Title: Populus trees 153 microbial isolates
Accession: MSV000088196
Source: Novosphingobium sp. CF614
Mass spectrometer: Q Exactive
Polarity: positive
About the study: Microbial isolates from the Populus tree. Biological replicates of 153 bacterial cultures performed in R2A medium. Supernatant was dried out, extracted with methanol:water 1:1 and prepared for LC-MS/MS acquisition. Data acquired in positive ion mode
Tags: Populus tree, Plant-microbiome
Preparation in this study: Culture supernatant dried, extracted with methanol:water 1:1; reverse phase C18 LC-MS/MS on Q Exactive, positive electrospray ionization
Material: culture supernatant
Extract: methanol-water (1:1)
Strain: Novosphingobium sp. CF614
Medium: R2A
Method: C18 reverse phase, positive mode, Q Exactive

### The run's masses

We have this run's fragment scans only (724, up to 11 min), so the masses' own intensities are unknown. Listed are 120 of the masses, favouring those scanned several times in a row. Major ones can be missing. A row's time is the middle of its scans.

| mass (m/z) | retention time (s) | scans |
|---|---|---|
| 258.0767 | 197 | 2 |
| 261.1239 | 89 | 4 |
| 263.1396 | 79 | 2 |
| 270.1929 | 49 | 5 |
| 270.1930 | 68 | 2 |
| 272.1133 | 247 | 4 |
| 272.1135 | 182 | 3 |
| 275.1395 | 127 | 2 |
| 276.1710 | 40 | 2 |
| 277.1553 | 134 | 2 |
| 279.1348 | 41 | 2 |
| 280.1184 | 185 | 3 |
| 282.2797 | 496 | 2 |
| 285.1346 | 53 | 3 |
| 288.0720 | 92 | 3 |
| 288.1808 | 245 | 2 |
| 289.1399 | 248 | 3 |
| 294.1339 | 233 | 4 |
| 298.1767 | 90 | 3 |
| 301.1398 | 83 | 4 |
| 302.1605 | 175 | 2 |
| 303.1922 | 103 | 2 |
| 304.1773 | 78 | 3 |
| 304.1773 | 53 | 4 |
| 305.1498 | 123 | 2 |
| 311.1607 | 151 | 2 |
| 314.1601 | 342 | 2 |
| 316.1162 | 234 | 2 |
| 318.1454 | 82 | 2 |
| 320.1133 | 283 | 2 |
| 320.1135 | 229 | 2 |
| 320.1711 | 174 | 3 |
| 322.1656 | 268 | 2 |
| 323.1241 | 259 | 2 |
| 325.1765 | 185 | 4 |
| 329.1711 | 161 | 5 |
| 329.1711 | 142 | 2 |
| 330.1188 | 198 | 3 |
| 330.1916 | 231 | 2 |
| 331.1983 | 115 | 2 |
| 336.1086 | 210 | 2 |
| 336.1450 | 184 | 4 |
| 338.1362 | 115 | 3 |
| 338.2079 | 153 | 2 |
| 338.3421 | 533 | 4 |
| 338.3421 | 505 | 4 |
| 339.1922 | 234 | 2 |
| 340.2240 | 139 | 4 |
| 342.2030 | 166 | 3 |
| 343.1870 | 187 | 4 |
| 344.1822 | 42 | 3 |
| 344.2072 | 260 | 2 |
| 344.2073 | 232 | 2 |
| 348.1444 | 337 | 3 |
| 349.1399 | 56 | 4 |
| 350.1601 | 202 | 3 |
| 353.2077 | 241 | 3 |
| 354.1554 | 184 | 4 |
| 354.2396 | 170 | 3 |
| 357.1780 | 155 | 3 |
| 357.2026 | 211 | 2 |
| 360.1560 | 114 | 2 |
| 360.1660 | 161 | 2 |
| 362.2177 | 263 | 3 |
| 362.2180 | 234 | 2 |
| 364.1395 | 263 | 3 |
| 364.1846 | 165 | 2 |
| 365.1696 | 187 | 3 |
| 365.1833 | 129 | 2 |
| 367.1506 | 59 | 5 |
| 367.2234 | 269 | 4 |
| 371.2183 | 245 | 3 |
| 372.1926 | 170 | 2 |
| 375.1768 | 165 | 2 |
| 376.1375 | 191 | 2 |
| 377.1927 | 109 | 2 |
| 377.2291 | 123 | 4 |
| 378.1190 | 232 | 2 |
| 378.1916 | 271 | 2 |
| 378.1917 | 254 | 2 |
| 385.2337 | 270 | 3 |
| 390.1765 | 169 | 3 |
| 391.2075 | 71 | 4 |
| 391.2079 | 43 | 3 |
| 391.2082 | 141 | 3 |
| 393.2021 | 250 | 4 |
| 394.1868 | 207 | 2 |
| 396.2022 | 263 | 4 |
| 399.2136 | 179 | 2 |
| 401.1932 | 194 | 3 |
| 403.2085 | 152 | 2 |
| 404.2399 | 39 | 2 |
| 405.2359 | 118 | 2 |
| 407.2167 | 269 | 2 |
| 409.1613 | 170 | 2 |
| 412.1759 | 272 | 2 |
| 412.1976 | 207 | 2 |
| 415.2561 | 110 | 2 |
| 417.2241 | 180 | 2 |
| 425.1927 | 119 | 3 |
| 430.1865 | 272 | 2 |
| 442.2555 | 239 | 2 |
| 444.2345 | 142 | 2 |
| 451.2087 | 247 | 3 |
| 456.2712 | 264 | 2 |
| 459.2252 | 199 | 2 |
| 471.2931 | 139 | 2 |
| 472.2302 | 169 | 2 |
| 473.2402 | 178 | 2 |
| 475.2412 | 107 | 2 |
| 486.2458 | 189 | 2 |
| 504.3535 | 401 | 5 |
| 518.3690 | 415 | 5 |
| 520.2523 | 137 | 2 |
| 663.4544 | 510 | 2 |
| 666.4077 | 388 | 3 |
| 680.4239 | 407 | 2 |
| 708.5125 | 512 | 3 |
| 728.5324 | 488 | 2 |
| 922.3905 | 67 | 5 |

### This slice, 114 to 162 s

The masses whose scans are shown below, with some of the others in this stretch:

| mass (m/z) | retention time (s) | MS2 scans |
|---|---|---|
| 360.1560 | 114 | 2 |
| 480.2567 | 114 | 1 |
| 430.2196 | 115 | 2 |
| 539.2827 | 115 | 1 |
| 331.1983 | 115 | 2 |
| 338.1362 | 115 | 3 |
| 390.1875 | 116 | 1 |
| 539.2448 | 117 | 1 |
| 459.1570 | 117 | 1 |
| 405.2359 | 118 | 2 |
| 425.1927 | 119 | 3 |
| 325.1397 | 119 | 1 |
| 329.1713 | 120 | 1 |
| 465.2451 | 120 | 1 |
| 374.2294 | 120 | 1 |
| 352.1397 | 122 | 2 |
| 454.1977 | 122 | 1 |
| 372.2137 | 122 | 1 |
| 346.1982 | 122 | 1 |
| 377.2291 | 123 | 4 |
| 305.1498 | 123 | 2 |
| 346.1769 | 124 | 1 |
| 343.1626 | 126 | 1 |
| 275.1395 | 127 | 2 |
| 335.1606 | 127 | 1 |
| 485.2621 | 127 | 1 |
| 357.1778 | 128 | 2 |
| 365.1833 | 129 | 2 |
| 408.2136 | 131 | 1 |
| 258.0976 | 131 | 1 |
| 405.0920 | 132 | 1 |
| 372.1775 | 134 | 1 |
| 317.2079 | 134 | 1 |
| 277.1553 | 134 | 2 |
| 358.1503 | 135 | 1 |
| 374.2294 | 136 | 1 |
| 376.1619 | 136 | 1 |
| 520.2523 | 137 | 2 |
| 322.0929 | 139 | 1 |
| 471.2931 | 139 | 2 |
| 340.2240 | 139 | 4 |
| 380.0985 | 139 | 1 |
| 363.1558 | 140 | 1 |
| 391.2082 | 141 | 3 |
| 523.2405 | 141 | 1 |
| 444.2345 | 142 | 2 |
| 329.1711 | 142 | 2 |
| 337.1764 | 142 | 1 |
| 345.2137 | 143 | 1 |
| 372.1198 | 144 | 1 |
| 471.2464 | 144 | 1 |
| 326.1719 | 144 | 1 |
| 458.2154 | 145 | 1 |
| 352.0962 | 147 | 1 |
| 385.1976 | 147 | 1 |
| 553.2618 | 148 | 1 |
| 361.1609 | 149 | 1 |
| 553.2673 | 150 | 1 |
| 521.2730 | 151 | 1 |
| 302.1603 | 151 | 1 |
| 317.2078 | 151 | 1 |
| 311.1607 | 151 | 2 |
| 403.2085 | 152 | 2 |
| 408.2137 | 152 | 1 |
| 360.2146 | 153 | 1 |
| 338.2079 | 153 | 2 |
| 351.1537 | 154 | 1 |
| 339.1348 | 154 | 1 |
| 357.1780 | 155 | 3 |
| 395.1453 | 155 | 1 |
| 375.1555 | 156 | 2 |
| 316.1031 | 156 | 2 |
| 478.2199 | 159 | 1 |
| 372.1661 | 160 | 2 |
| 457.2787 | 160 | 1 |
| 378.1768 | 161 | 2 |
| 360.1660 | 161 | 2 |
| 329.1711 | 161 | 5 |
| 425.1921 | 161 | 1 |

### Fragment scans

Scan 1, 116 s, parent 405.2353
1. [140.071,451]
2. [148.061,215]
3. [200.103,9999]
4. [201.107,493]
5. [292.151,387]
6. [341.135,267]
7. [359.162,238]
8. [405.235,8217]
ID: Ion C17H33N4O7+, likely [M+H]+ of C17H32N4O7; structure open. A better scan would help confirm this.
Peaks: 140.071 C7H10NO2+; 200.103 C8H14N3O3+; 405.235 C17H33N4O7+ precursor

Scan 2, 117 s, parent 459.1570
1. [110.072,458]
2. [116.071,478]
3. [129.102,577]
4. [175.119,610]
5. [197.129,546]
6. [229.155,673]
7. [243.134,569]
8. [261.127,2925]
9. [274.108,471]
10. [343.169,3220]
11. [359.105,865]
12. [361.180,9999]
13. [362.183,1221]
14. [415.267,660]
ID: Mass differences fit H3PO4 to 361.180. Low-mass fragments fit 129.102 C6H13N2O+.

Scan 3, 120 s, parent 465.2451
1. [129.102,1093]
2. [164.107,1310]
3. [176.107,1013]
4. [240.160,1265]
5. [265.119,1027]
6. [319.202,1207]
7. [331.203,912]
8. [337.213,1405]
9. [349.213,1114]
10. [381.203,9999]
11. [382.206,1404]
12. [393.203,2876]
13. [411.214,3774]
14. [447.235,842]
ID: Best ion formula, uncertain: C20H37N2O10+.
Peaks: 129.102 C6H13N2O+; 164.107 C10H14NO+; 176.107 C11H14NO+; 240.160 C13H22NO3+; 319.202 C18H27N2O3+; 331.203 C19H27N2O3+; 337.213 C18H29N2O4+; 349.213 C19H29N2O4+; 381.203 C19H29N2O6+; 393.203 C20H29N2O6+; 411.214 C20H31N2O7+; 447.235 C20H35N2O9+

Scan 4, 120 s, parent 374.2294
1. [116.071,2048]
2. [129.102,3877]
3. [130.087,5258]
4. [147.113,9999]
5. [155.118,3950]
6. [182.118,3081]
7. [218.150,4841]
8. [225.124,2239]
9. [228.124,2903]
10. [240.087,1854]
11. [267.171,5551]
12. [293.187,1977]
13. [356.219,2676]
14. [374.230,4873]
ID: Ion C17H32N3O6+, likely [M+H]+ of C17H31N3O6; structure open.
Peaks: 116.071 C5H10NO2+; 129.102 C6H13N2O+; 130.087 C6H12NO2+; 147.113 C6H15N2O2+; 155.118 C8H15N2O+; 182.118 C10H16NO2+; 218.150 C9H20N3O3+; 225.124 C11H17N2O3+; 228.124 C11H18NO4+; 267.171 C14H23N2O3+; 293.187 C16H25N2O3+; 356.219 C17H30N3O5+; 374.230 C17H32N3O6+ precursor

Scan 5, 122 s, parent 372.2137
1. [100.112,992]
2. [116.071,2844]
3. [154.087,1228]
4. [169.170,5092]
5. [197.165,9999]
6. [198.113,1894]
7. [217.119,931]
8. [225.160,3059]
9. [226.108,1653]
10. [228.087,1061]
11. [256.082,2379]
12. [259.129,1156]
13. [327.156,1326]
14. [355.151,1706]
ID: Ion C17H30N3O6+, likely [M+H]+ of C17H29N3O6; structure open.
Peaks: 100.112 C6H14N+; 116.071 C5H10NO2+; 154.087 C8H12NO2+; 169.170 C10H21N2+; 197.165 C11H21N2O+; 198.113 C10H16NO3+; 217.119 C9H17N2O4+; 225.160 C12H21N2O2+; 226.108 C11H16NO4+; 228.087 C10H14NO5+; 256.082 C11H14NO6+; 259.129 C11H19N2O5+; 327.156 C15H23N2O6+

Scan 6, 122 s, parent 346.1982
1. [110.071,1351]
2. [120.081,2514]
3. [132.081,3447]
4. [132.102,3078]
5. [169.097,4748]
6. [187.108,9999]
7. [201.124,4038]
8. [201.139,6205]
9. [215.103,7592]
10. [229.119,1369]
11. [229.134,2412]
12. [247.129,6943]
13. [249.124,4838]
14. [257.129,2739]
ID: Tentatively Ile-Asp-Val, CCC(C)C(N)C(=O)NC(CC(=O)O)C(=O)NC(C(=O)O)C(C)C or a related isomer (C15H27N3O6, [M+H]+). Likely class: Polypeptides.
Peaks: 110.071 C5H8N3+; 120.081 C8H10N+; 132.081 C9H10N+; 132.102 C6H14NO2+; 169.097 C8H13N2O2+; 187.108 C8H15N2O3+; 201.124 C9H17N2O3+; 201.139 C13H17N2+; 215.103 C9H15N2O4+; 229.119 C10H17N2O4+; 229.134 C14H17N2O+; 247.129 C10H19N2O5+; 249.124 C13H17N2O3+; 257.129 C15H17N2O2+

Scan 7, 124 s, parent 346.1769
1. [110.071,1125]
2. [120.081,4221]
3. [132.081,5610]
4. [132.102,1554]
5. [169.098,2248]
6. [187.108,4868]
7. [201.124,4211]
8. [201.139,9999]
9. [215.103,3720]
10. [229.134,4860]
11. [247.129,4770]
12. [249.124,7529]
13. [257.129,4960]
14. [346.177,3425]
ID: Candidate ion formulas, none certain: C18H24N3O4+ 0.13. Low-mass fragments fit 169.098 C8H13N2O2+, 132.102 C6H14NO2+, 132.081 C9H10N+, 120.081 C8H10N+, 110.071 C5H8N3+. Commonly read as 120.081 (phenylalanine immonium), though other structures fit.

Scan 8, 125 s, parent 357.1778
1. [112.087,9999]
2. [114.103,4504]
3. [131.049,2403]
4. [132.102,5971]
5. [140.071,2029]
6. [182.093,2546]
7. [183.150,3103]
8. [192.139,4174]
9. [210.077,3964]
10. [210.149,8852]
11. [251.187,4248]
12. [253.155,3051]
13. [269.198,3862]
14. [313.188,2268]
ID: Best ion formula, uncertain: C15H25N4O6+. A better scan would help confirm this.
Peaks: 112.087 C5H10N3+; 114.103 C5H12N3+; 131.049 C9H7O+; 132.102 C6H14NO2+; 140.071 C7H10NO2+; 182.093 C8H12N3O2+; 183.150 C10H19N2O+; 192.139 C12H18NO+; 210.077 C10H12NO4+; 210.149 C12H20NO2+; 251.187 C13H23N4O+; 253.155 C13H21N2O3+; 269.198 C13H25N4O2+; 313.188 C14H25N4O4+

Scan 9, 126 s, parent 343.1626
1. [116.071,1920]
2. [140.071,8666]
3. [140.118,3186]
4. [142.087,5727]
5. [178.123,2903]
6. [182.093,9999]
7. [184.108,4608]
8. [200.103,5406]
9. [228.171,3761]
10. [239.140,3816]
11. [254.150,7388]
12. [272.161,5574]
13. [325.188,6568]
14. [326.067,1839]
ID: Low-mass fragments fit 142.087 C7H12NO2+, 140.118 C7H14N3+, 140.071 C7H10NO2+, 116.071 C5H10NO2+.

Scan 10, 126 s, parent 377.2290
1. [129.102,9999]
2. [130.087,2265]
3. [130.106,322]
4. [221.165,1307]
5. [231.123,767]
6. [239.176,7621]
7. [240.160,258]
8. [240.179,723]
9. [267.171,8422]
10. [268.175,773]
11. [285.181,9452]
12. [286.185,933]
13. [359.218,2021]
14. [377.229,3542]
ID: Ion C17H33N2O7+, likely [M+H]+ of C17H32N2O7; structure open.
Peaks: 129.102 C6H13N2O+; 130.087 C6H12NO2+; 231.123 C11H19O5+; 239.176 C13H23N2O2+; 267.171 C14H23N2O3+; 285.181 C14H25N2O4+; 359.218 C17H31N2O6+; 377.229 C17H33N2O7+ precursor

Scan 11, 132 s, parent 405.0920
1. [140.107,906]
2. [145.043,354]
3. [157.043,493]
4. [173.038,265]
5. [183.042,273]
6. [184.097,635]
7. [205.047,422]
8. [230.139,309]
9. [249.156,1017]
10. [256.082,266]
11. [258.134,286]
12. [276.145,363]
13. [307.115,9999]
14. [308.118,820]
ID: [M+H]+ of C12H25N2O7PS2; best candidate, uncertain: CSSCCNC(=O)CCNC(=O)C(O)C(C)(C)COP(=O)(O)O.
Chance of each structure for C12H25N2O7PS2 [M+H]+: CSSCCNC(=O)CCNC(=O)C(O)C(C)(C)COP(=O)(O)O, p=0.68; none of these, p=0.32
Peaks: 140.107 C8H14NO+; 157.043 C6H9N2OS+; 184.097 C9H14NO3+; 307.115 C12H23N2O3S2+

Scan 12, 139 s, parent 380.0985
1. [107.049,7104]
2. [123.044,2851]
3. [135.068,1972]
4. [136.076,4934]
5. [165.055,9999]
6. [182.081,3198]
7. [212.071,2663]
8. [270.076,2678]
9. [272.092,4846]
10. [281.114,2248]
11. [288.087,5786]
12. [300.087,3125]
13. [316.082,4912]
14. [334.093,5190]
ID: Best ion formula, uncertain: C17H18NO9+.
Peaks: 107.049 C7H7O+; 123.044 C7H7O2+; 135.068 C8H9NO+•; 136.076 C8H10NO+; 165.055 C9H9O3+; 182.081 C9H12NO3+; 212.071 C13H10NO2+; 270.076 C15H12NO4+; 272.092 C15H14NO4+; 288.087 C15H14NO5+; 300.087 C16H14NO5+; 316.082 C16H14NO6+; 334.093 C16H16NO7+

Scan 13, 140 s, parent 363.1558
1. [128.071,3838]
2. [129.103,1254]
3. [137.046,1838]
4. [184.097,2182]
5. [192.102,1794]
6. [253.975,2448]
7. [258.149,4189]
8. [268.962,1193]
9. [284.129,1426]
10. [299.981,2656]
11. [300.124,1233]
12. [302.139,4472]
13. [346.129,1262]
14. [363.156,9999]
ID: Best ion formula, uncertain: C18H23N2O6+. A better scan would help confirm this.
Peaks: 128.071 C6H10NO2+; 129.103 C6H13N2O+; 184.097 C9H14NO3+; 192.102 C11H14NO2+; 258.149 C16H20NO2+; 284.129 C17H18NO3+; 300.124 C17H18NO4+; 302.139 C17H20NO4+; 346.129 C18H20NO6+; 363.156 C18H23N2O6+ precursor

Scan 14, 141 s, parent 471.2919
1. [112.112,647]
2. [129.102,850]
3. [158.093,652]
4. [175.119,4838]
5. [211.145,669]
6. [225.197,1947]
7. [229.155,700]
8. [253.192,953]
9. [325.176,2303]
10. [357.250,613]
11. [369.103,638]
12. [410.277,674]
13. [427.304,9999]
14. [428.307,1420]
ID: Low-mass fragments fit 158.093 C6H12N3O2+, 129.102 C6H13N2O+, 112.112 C7H14N+.

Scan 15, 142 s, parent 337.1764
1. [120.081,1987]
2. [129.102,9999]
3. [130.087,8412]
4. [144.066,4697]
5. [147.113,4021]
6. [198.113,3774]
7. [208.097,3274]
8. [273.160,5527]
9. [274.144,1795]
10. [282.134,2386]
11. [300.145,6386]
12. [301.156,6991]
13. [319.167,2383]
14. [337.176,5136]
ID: Ion C17H25N2O5+, likely [M+H]+ of C17H24N2O5; structure open.
Peaks: 120.081 C8H10N+; 129.102 C6H13N2O+; 130.087 C6H12NO2+; 144.066 C6H10NO3+; 147.113 C6H15N2O2+; 198.113 C10H16NO3+; 208.097 C11H14NO3+; 273.160 C16H21N2O2+; 274.144 C16H20NO3+; 282.134 C14H20NO5+; 337.176 C17H25N2O5+ precursor

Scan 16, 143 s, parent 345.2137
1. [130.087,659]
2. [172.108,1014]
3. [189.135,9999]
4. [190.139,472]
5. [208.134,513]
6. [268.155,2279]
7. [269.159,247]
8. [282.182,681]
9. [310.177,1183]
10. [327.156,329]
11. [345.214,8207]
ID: Best ion formula, uncertain: C15H29N4O5+.
Peaks: 130.087 C6H12NO2+; 172.108 C7H14N3O2+; 189.135 C7H17N4O2+; 208.134 C12H18NO2+; 268.155 C14H22NO4+; 282.182 C14H24N3O3+; 310.177 C15H24N3O4+; 345.214 C15H29N4O5+ precursor

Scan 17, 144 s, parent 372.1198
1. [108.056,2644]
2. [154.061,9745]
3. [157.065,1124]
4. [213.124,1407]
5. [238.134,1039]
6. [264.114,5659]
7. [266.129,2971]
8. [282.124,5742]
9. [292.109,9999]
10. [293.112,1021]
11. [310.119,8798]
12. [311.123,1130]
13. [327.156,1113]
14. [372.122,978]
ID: Ion C18H18N3O6+, likely [M+H]+ of C18H17N3O6; structure open.
Peaks: 108.056 C5H6N3+; 154.061 C6H8N3O2+; 157.065 C11H9O+; 238.134 C15H16N3+; 264.114 C16H14N3O+; 266.129 C16H16N3O+; 282.124 C16H16N3O2+; 292.109 C17H14N3O2+; 310.119 C17H16N3O3+; 372.122 C18H18N3O6+ precursor

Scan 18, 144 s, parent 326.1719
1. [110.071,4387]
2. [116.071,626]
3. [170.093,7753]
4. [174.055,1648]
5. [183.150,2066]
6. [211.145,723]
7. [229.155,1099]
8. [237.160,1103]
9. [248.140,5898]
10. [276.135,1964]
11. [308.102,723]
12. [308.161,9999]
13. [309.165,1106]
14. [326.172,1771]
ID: Ion C15H24N3O5+, likely [M+H]+ of C15H23N3O5; structure open. Likely class: Carboxylic acids and derivatives.
Peaks: 110.071 C5H8N3+; 116.071 C5H10NO2+; 170.093 C7H12N3O2+; 174.055 C10H8NO2+; 183.150 C10H19N2O+; 211.145 C11H19N2O2+; 229.155 C11H21N2O3+; 237.160 C13H21N2O2+; 248.140 C13H18N3O2+; 276.135 C14H18N3O3+; 308.161 C15H22N3O4+; 326.172 C15H24N3O5+ precursor

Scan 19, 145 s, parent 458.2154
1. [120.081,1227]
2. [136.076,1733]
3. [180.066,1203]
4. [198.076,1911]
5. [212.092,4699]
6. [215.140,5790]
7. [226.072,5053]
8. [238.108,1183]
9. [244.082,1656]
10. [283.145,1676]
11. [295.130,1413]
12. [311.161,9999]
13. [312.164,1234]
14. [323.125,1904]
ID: Ion C20H32N3O9+, likely [M+H]+ of C20H31N3O9; structure open.
Peaks: 120.081 C8H10N+; 136.076 C8H10NO+; 180.066 C9H10NO3+; 198.076 C9H12NO4+; 212.092 C10H14NO4+; 215.140 C10H19N2O3+; 226.072 C10H12NO5+; 238.108 C12H16NO4+; 244.082 C10H14NO6+; 283.145 C17H19N2O2+; 295.130 C14H19N2O5+; 311.161 C15H23N2O5+; 323.125 C15H19N2O6+

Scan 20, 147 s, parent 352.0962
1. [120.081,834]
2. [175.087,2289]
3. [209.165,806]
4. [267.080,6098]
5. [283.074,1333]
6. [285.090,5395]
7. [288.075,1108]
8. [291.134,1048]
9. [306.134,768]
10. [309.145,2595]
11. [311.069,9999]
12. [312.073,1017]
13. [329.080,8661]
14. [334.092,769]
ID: Low-mass fragments fit 120.081 C8H10N+.

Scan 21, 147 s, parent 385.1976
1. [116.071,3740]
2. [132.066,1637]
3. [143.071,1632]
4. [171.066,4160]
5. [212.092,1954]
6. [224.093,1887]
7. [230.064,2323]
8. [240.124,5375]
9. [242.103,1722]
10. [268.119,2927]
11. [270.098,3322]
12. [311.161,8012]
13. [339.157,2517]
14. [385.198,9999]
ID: Best ion formula, uncertain: C18H29N2O7+.
Peaks: 116.071 C5H10NO2+; 132.066 C5H10NO3+; 143.071 C7H11O3+; 171.066 C8H11O4+; 212.092 C10H14NO4+; 224.093 C11H14NO4+; 240.124 C12H18NO4+; 242.103 C11H16NO5+; 268.119 C13H18NO5+; 270.098 C12H16NO6+; 311.161 C15H23N2O5+; 339.157 C16H23N2O6+; 385.198 C18H29N2O7+ precursor

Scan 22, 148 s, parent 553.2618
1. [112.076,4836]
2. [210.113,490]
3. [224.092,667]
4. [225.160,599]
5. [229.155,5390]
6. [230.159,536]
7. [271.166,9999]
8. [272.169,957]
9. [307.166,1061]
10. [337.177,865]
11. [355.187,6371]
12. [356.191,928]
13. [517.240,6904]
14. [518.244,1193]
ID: Mass differences fit 2 H2O to 517.240, C12H20O10 to 229.155. Low-mass fragments fit 112.076 C6H10NO+.

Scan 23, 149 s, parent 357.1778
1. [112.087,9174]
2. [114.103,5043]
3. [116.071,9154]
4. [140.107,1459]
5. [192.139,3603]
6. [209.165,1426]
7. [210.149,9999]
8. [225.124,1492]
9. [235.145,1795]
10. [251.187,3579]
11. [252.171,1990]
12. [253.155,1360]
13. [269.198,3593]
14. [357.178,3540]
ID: Candidate ion formulas, none certain: C15H25N4O6+ 0.11. Low-mass fragments fit 140.107 C8H14NO+, 116.071 C5H10NO2+, 114.103 C5H12N3+, 112.087 C5H10N3+.

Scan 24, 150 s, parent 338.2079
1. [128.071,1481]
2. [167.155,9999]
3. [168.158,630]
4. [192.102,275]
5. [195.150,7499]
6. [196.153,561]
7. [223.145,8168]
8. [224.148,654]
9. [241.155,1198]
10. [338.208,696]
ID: Ion C17H28N3O4+, likely [M+H]+ of C17H27N3O4; structure open. Likely class: Carboxylic acids and derivatives.
Peaks: 128.071 C6H10NO2+; 167.155 C10H19N2+; 195.150 C11H19N2O+; 223.145 C12H19N2O2+; 241.155 C12H21N2O3+; 338.208 C17H28N3O4+ precursor

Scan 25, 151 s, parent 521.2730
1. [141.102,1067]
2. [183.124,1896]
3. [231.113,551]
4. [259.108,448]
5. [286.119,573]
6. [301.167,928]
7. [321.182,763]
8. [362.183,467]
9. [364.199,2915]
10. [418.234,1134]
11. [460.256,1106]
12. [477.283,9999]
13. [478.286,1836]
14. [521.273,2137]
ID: Best ion formula, uncertain: C24H37N6O7+.
Peaks: 141.102 C7H13N2O+; 183.124 C8H15N4O+; 231.113 C13H15N2O2+; 259.108 C14H15N2O3+; 286.119 C15H16N3O3+; 301.167 C16H21N4O2+; 321.182 C17H25N2O4+; 362.183 C17H24N5O4+; 364.199 C17H26N5O4+; 418.234 C22H32N3O5+; 460.256 C23H34N5O5+; 477.283 C23H37N6O5+; 521.273 C24H37N6O7+ precursor

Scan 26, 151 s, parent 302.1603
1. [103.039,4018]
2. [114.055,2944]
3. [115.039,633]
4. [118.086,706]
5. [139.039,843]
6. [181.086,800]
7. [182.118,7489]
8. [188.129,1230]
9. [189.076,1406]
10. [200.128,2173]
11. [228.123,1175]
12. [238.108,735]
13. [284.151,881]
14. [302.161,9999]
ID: Ion formula C14H24NO6+; adduct and structure open.
Peaks: 103.039 C4H7O3+; 114.055 C5H8NO2+; 115.039 C5H7O3+; 118.086 C5H12NO2+; 139.039 C7H7O3+; 181.086 C10H13O3+; 182.118 C10H16NO2+; 188.129 C9H18NO3+; 189.076 C8H13O5+; 200.128 C10H18NO3+; 228.123 C11H18NO4+; 238.108 C12H16NO4+; 302.161 C14H24NO6+ precursor

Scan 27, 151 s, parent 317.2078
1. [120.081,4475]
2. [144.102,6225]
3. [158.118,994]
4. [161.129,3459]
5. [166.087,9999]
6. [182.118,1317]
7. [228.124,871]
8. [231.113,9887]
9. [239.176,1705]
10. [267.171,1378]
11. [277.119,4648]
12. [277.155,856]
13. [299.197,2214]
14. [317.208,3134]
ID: Ion C15H29N2O5+, likely [M+H]+ of C15H28N2O5; structure open. A better scan would help confirm this.
Peaks: 120.081 C8H10N+; 144.102 C7H14NO2+; 158.118 C8H16NO2+; 161.129 C7H17N2O2+; 166.087 C9H12NO2+; 182.118 C10H16NO2+; 228.124 C11H18NO4+; 239.176 C13H23N2O2+; 267.171 C14H23N2O3+; 299.197 C15H27N2O4+; 317.208 C15H29N2O5+ precursor

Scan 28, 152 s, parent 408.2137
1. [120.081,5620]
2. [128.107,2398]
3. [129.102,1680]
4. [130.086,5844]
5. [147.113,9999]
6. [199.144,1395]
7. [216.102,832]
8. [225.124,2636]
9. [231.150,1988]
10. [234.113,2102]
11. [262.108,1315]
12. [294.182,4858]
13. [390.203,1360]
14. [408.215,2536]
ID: Ion C20H30N3O6+, likely [M+H]+ of C20H29N3O6; structure open.
Peaks: 120.081 C8H10N+; 128.107 C7H14NO+; 129.102 C6H13N2O+; 130.086 C6H12NO2+; 147.113 C6H15N2O2+; 199.144 C10H19N2O2+; 216.102 C13H14NO2+; 225.124 C11H17N2O3+; 231.150 C14H19N2O+; 234.113 C13H16NO3+; 262.108 C14H16NO4+; 294.182 C15H24N3O3+; 390.203 C20H28N3O5+; 408.215 C20H30N3O6+ precursor

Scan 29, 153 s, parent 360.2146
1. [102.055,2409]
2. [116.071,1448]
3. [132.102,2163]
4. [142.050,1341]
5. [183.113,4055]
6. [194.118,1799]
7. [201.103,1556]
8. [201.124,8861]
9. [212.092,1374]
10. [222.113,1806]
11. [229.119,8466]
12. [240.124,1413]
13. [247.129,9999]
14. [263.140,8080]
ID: Ion C16H30N3O6+, likely [M+H]+ of C16H29N3O6; structure open.
Peaks: 102.055 C4H8NO2+; 116.071 C5H10NO2+; 132.102 C6H14NO2+; 142.050 C6H8NO3+; 183.113 C9H15N2O2+; 194.118 C11H16NO2+; 201.124 C9H17N2O3+; 212.092 C10H14NO4+; 229.119 C10H17N2O4+; 240.124 C12H18NO4+; 247.129 C10H19N2O5+; 263.140 C14H19N2O3+

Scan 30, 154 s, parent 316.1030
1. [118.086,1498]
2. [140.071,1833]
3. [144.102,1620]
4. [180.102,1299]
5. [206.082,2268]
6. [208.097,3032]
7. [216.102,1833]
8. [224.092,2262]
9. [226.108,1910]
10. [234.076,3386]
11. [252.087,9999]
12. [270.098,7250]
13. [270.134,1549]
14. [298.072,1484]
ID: Ion C13H18NO8+, likely [M+H]+ of C13H17NO8; structure open.
Peaks: 118.086 C5H12NO2+; 140.071 C7H10NO2+; 144.102 C7H14NO2+; 180.102 C10H14NO2+; 206.082 C11H12NO3+; 208.097 C11H14NO3+; 224.092 C11H14NO4+; 226.108 C11H16NO4+; 234.076 C12H12NO4+; 252.087 C12H14NO5+; 270.098 C12H16NO6+

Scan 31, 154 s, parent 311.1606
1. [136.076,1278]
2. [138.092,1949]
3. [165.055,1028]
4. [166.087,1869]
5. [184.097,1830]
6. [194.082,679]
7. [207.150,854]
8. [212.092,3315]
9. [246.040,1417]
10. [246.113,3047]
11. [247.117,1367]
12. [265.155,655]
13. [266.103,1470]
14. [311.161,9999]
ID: Best ion formula, uncertain: C15H23N2O5+.
Peaks: 136.076 C8H10NO+; 138.092 C8H12NO+; 165.055 C9H9O3+; 166.087 C9H12NO2+; 184.097 C9H14NO3+; 194.082 C10H12NO3+; 207.150 C12H19N2O+; 212.092 C10H14NO4+; 246.113 C14H16NO3+; 265.155 C14H21N2O3+; 266.103 C13H16NO5+; 311.161 C15H23N2O5+ precursor

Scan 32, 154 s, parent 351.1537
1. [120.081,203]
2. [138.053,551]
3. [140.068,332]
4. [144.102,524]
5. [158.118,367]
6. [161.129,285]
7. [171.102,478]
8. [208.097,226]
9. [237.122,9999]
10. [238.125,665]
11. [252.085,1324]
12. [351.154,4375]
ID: Ion C15H24N2NaO6+, likely [M+Na]+ of C15H24N2O6; structure open. Likely class: Carboxylic acids and derivatives.
Peaks: 138.053 C5H9NNaO2+; 144.102 C7H14NO2+; 171.102 C9H15O3+; 237.122 C10H18N2NaO3+; 252.085 C10H15NNaO5+; 351.154 C15H24N2NaO6+ precursor

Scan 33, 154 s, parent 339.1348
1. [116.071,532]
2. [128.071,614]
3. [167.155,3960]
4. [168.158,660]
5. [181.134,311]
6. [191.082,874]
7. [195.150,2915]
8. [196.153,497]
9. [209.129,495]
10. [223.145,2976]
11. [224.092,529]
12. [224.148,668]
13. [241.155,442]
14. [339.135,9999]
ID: Best ion formula, uncertain: C19H19N2O4+. A better scan would help confirm this.

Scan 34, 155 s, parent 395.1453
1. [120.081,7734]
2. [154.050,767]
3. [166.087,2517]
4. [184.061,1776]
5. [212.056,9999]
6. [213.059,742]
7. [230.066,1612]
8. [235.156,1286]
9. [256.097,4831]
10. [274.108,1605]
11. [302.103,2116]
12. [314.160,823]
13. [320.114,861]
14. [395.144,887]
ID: Ion C18H23N2O8+, likely [M+H]+ of C18H22N2O8; structure open. Likely class: Carboxylic acids and derivatives.
Peaks: 120.081 C8H10N+; 154.050 C7H8NO3+; 166.087 C9H12NO2+; 184.061 C8H10NO4+; 212.056 C9H10NO5+; 230.066 C9H12NO6+; 256.097 C15H14NO3+; 274.108 C15H16NO4+; 302.103 C16H16NO5+; 320.114 C16H18NO6+; 395.144 C18H23N2O8+ precursor

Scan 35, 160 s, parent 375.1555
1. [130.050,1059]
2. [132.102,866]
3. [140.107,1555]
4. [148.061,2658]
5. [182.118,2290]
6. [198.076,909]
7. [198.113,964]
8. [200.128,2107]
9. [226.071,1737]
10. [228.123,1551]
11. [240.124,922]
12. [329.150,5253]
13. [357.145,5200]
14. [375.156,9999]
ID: Ion C19H23N2O6+, likely [M+H]+ of C19H22N2O6; structure open.
Peaks: 130.050 C5H8NO3+; 132.102 C6H14NO2+; 140.107 C8H14NO+; 148.061 C5H10NO4+; 182.118 C10H16NO2+; 198.076 C9H12NO4+; 198.113 C10H16NO3+; 200.128 C10H18NO3+; 226.071 C10H12NO5+; 228.123 C11H18NO4+; 240.124 C12H18NO4+; 329.150 C18H21N2O4+; 357.145 C19H21N2O5+; 375.156 C19H23N2O6+ precursor

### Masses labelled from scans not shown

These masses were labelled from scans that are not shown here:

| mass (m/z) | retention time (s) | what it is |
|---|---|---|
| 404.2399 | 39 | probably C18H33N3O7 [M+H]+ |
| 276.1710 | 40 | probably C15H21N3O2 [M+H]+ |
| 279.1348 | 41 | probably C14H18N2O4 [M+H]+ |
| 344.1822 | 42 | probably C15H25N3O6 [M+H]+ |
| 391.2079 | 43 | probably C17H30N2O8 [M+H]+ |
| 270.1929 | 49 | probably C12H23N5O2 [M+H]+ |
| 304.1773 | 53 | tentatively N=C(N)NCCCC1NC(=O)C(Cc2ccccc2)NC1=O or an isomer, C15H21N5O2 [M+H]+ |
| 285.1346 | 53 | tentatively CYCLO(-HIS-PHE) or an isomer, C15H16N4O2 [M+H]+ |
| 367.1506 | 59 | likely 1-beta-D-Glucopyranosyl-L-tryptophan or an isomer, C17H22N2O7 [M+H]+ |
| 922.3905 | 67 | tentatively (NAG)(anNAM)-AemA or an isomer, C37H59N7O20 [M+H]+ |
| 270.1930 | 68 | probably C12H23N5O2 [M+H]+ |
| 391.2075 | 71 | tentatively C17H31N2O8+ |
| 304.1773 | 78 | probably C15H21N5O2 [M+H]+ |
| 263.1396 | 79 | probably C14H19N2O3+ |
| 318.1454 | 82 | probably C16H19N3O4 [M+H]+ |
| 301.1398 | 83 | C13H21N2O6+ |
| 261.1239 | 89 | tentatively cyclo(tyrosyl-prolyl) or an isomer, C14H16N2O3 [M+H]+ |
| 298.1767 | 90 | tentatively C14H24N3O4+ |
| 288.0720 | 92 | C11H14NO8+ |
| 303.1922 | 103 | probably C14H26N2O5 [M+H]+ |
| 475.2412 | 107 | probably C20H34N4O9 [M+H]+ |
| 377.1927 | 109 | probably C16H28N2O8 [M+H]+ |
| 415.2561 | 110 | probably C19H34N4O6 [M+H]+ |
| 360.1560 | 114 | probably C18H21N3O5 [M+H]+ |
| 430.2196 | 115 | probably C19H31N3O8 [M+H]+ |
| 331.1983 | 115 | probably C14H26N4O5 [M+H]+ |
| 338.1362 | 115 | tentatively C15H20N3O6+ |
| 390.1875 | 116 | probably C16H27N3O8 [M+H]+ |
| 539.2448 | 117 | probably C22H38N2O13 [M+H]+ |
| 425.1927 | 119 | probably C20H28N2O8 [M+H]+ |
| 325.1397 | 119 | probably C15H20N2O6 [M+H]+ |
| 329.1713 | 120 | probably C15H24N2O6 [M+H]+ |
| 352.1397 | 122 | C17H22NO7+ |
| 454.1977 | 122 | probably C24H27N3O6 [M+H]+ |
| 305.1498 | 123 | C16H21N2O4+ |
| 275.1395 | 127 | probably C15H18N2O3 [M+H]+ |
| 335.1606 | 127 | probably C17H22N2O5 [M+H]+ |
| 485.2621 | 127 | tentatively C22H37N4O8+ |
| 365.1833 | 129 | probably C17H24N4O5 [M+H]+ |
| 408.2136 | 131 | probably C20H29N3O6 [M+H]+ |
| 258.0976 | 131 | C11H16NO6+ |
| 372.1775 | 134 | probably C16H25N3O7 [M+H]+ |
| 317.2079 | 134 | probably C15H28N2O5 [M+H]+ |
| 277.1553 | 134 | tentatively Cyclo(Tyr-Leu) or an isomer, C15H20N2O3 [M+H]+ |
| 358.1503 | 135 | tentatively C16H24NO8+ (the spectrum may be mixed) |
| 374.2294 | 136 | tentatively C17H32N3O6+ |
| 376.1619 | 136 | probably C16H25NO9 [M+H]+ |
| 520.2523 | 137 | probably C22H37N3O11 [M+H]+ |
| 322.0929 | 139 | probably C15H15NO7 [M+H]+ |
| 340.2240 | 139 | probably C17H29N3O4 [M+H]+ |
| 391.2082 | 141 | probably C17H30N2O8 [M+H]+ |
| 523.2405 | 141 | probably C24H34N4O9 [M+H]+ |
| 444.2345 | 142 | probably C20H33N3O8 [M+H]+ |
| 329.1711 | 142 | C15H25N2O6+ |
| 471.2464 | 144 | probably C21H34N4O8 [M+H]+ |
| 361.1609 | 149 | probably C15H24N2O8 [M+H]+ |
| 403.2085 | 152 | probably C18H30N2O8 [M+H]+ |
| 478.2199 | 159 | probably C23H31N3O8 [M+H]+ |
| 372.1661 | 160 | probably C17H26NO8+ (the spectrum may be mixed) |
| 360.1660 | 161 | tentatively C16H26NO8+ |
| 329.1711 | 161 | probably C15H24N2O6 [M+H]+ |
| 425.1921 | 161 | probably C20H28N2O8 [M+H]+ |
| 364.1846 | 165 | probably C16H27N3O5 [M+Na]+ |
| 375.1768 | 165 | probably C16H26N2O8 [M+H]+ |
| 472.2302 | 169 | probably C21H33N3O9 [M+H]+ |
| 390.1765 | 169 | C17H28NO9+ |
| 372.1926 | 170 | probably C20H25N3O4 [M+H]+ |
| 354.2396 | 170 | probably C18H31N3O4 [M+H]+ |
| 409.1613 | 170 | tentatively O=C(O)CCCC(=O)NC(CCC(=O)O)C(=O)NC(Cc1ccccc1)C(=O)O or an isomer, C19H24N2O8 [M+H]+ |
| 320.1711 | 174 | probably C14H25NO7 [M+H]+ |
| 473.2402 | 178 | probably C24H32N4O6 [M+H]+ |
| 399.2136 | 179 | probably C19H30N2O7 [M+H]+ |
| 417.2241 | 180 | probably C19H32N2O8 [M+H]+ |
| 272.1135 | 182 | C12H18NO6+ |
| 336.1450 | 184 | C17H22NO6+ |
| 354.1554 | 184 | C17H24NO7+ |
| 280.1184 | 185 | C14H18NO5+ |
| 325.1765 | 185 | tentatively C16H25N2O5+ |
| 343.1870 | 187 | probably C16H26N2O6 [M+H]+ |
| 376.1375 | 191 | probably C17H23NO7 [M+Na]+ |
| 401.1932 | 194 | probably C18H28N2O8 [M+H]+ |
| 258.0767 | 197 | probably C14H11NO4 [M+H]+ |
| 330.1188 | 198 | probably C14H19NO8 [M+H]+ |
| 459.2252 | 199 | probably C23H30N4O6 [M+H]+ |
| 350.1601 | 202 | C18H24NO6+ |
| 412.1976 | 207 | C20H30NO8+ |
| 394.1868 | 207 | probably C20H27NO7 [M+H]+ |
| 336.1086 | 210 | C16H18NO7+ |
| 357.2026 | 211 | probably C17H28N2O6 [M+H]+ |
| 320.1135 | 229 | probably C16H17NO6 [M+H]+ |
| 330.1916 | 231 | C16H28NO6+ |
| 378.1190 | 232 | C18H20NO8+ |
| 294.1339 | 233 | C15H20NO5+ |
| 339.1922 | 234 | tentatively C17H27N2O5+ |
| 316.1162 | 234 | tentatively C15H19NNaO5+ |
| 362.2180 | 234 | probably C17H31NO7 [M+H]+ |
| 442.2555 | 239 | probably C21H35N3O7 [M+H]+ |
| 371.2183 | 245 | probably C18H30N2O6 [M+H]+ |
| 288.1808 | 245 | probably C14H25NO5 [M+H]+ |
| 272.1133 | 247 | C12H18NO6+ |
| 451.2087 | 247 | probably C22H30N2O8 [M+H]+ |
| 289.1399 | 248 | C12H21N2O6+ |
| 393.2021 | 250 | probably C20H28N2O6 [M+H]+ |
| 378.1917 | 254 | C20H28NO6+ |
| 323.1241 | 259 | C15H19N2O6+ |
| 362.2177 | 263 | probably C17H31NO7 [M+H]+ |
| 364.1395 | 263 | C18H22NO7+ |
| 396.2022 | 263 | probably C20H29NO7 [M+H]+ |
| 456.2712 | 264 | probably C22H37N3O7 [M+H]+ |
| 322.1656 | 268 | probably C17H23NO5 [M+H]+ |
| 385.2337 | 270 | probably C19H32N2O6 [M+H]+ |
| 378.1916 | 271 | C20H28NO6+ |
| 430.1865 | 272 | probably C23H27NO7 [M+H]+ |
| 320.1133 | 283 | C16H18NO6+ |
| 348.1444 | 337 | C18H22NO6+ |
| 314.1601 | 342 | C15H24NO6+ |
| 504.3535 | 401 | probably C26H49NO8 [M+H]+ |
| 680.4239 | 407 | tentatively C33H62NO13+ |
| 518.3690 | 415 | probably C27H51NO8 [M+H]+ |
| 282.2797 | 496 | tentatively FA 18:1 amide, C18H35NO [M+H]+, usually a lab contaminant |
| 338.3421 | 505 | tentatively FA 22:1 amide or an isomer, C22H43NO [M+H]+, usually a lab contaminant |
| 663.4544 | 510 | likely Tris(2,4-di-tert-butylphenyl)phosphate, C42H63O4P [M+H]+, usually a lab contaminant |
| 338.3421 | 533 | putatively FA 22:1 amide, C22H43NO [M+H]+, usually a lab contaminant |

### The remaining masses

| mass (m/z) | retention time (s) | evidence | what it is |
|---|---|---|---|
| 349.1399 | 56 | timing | probably [M+H-H2O]+ of the molecule that gives 367.1506 (likely 1-beta-D-Glucopyranosyl-L-tryptophan or an isomer) |
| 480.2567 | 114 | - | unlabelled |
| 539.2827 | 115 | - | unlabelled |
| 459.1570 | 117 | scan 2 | unlabelled |
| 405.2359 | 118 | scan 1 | probably C17H32N4O7 [M+H]+ |
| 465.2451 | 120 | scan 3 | tentatively C20H37N2O10+ |
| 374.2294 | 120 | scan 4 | probably C17H31N3O6 [M+H]+ |
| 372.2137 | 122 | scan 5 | probably C17H29N3O6 [M+H]+ |
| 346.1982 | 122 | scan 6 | tentatively Ile-Asp-Val or an isomer, C15H27N3O6 [M+H]+ |
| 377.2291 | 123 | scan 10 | probably C17H32N2O7 [M+H]+ |
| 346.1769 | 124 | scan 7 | unlabelled |
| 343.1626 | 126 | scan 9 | unlabelled |
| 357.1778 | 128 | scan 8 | tentatively C15H25N4O6+ |
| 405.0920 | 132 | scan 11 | tentatively CSSCCNC(=O)CCNC(=O)C(O)C(C)(C)COP(=O)(O)O, C12H25N2O7PS2 [M+H]+ |
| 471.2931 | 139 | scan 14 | unlabelled |
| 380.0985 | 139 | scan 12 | tentatively C17H18NO9+ |
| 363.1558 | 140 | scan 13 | tentatively C18H23N2O6+ |
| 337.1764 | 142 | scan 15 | probably C17H24N2O5 [M+H]+ |
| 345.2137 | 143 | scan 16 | tentatively C15H29N4O5+ |
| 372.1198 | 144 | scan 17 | probably C18H17N3O6 [M+H]+ |
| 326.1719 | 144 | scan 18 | probably C15H23N3O5 [M+H]+ |
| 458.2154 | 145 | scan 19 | probably C20H31N3O9 [M+H]+ |
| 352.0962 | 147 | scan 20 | unlabelled |
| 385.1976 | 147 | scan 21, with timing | probably [M+H-H2O]+ of the molecule that gives 403.2085 (C18H30N2O8) |
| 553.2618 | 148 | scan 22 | unlabelled |
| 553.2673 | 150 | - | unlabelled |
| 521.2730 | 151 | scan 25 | tentatively C24H37N6O7+ |
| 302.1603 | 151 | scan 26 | C14H24NO6+ |
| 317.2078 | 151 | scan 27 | probably C15H28N2O5 [M+H]+ |
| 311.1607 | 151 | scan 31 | tentatively C15H23N2O5+ |
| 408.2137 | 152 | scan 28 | probably C20H29N3O6 [M+H]+ |
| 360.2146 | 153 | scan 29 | probably C16H29N3O6 [M+H]+ |
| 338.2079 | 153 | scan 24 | probably C17H27N3O4 [M+H]+ |
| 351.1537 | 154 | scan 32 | probably C15H24N2O6 [M+Na]+ |
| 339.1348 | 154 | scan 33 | tentatively C19H19N2O4+ |
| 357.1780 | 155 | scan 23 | unlabelled |
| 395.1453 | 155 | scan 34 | probably C18H22N2O8 [M+H]+ |
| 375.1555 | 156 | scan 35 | probably C19H22N2O6 [M+H]+ |
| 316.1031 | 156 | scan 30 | probably C13H17NO8 [M+H]+ |
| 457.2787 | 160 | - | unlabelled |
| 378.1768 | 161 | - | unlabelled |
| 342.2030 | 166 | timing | probably [M+H]+ of the molecule that gives 364.1846 (C16H27N3O5) |
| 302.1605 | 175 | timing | probably [M+H-H2O]+ of the molecule that gives 320.1711 (C14H25NO7) |
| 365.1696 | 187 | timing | probably [M+Na]+ of the molecule that gives 343.1870 (C16H26N2O6) |
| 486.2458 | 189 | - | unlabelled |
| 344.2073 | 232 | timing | probably [M+H-H2O]+ of the molecule that gives 362.2180 (C17H31NO7) |
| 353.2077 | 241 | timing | probably [M+H-H2O]+ of the molecule that gives 371.2183 (C18H30N2O6) |
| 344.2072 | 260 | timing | probably [M+H-H2O]+ of the molecule that gives 362.2177 (C17H31NO7) |
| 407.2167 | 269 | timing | probably [M+Na]+ of the molecule that gives 385.2337 (C19H32N2O6) |
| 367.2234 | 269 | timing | probably [M+H-H2O]+ of the molecule that gives 385.2337 (C19H32N2O6) |
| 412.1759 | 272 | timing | probably [M+H-H2O]+ of the molecule that gives 430.1865 (C23H27NO7) |
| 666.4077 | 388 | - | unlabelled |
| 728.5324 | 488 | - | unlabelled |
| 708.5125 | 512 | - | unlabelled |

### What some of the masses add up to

- At 59 s, 2 masses probably come from one molecule, likely 1-beta-D-Glucopyranosyl-L-tryptophan or an isomer (C17H22N2O7): 367.1506 [M+H]+ and 349.1399 [M+H-H2O]+.
- At 152 s, 2 masses probably come from one molecule, C18H30N2O8: 403.2085 [M+H]+ and 385.1976 [M+H-H2O]+.
- At 165 s, 2 masses probably come from one molecule, C16H27N3O5: 364.1846 [M+Na]+ and 342.2030 [M+H]+.
- At 174 s, 2 masses probably come from one molecule, C14H25NO7: 320.1711 [M+H]+ and 302.1605 [M+H-H2O]+.
- At 187 s, 2 masses probably come from one molecule, C16H26N2O6: 343.1870 [M+H]+ and 365.1696 [M+Na]+.
- At 234 s, 2 masses probably come from one molecule, C17H31NO7: 362.2180 [M+H]+ and 344.2073 [M+H-H2O]+.
- At 245 s, 2 masses probably come from one molecule, C18H30N2O6: 371.2183 [M+H]+ and 353.2077 [M+H-H2O]+.
- At 263 s, 2 masses probably come from one molecule, C17H31NO7: 362.2177 [M+H]+ and 344.2072 [M+H-H2O]+.
- At 270 s, 3 masses probably come from one molecule, C19H32N2O6: 385.2337 [M+H]+, 407.2167 [M+Na]+ and 367.2234 [M+H-H2O]+.
- At 272 s, 2 masses probably come from one molecule, C23H27NO7: 430.1865 [M+H]+ and 412.1759 [M+H-H2O]+.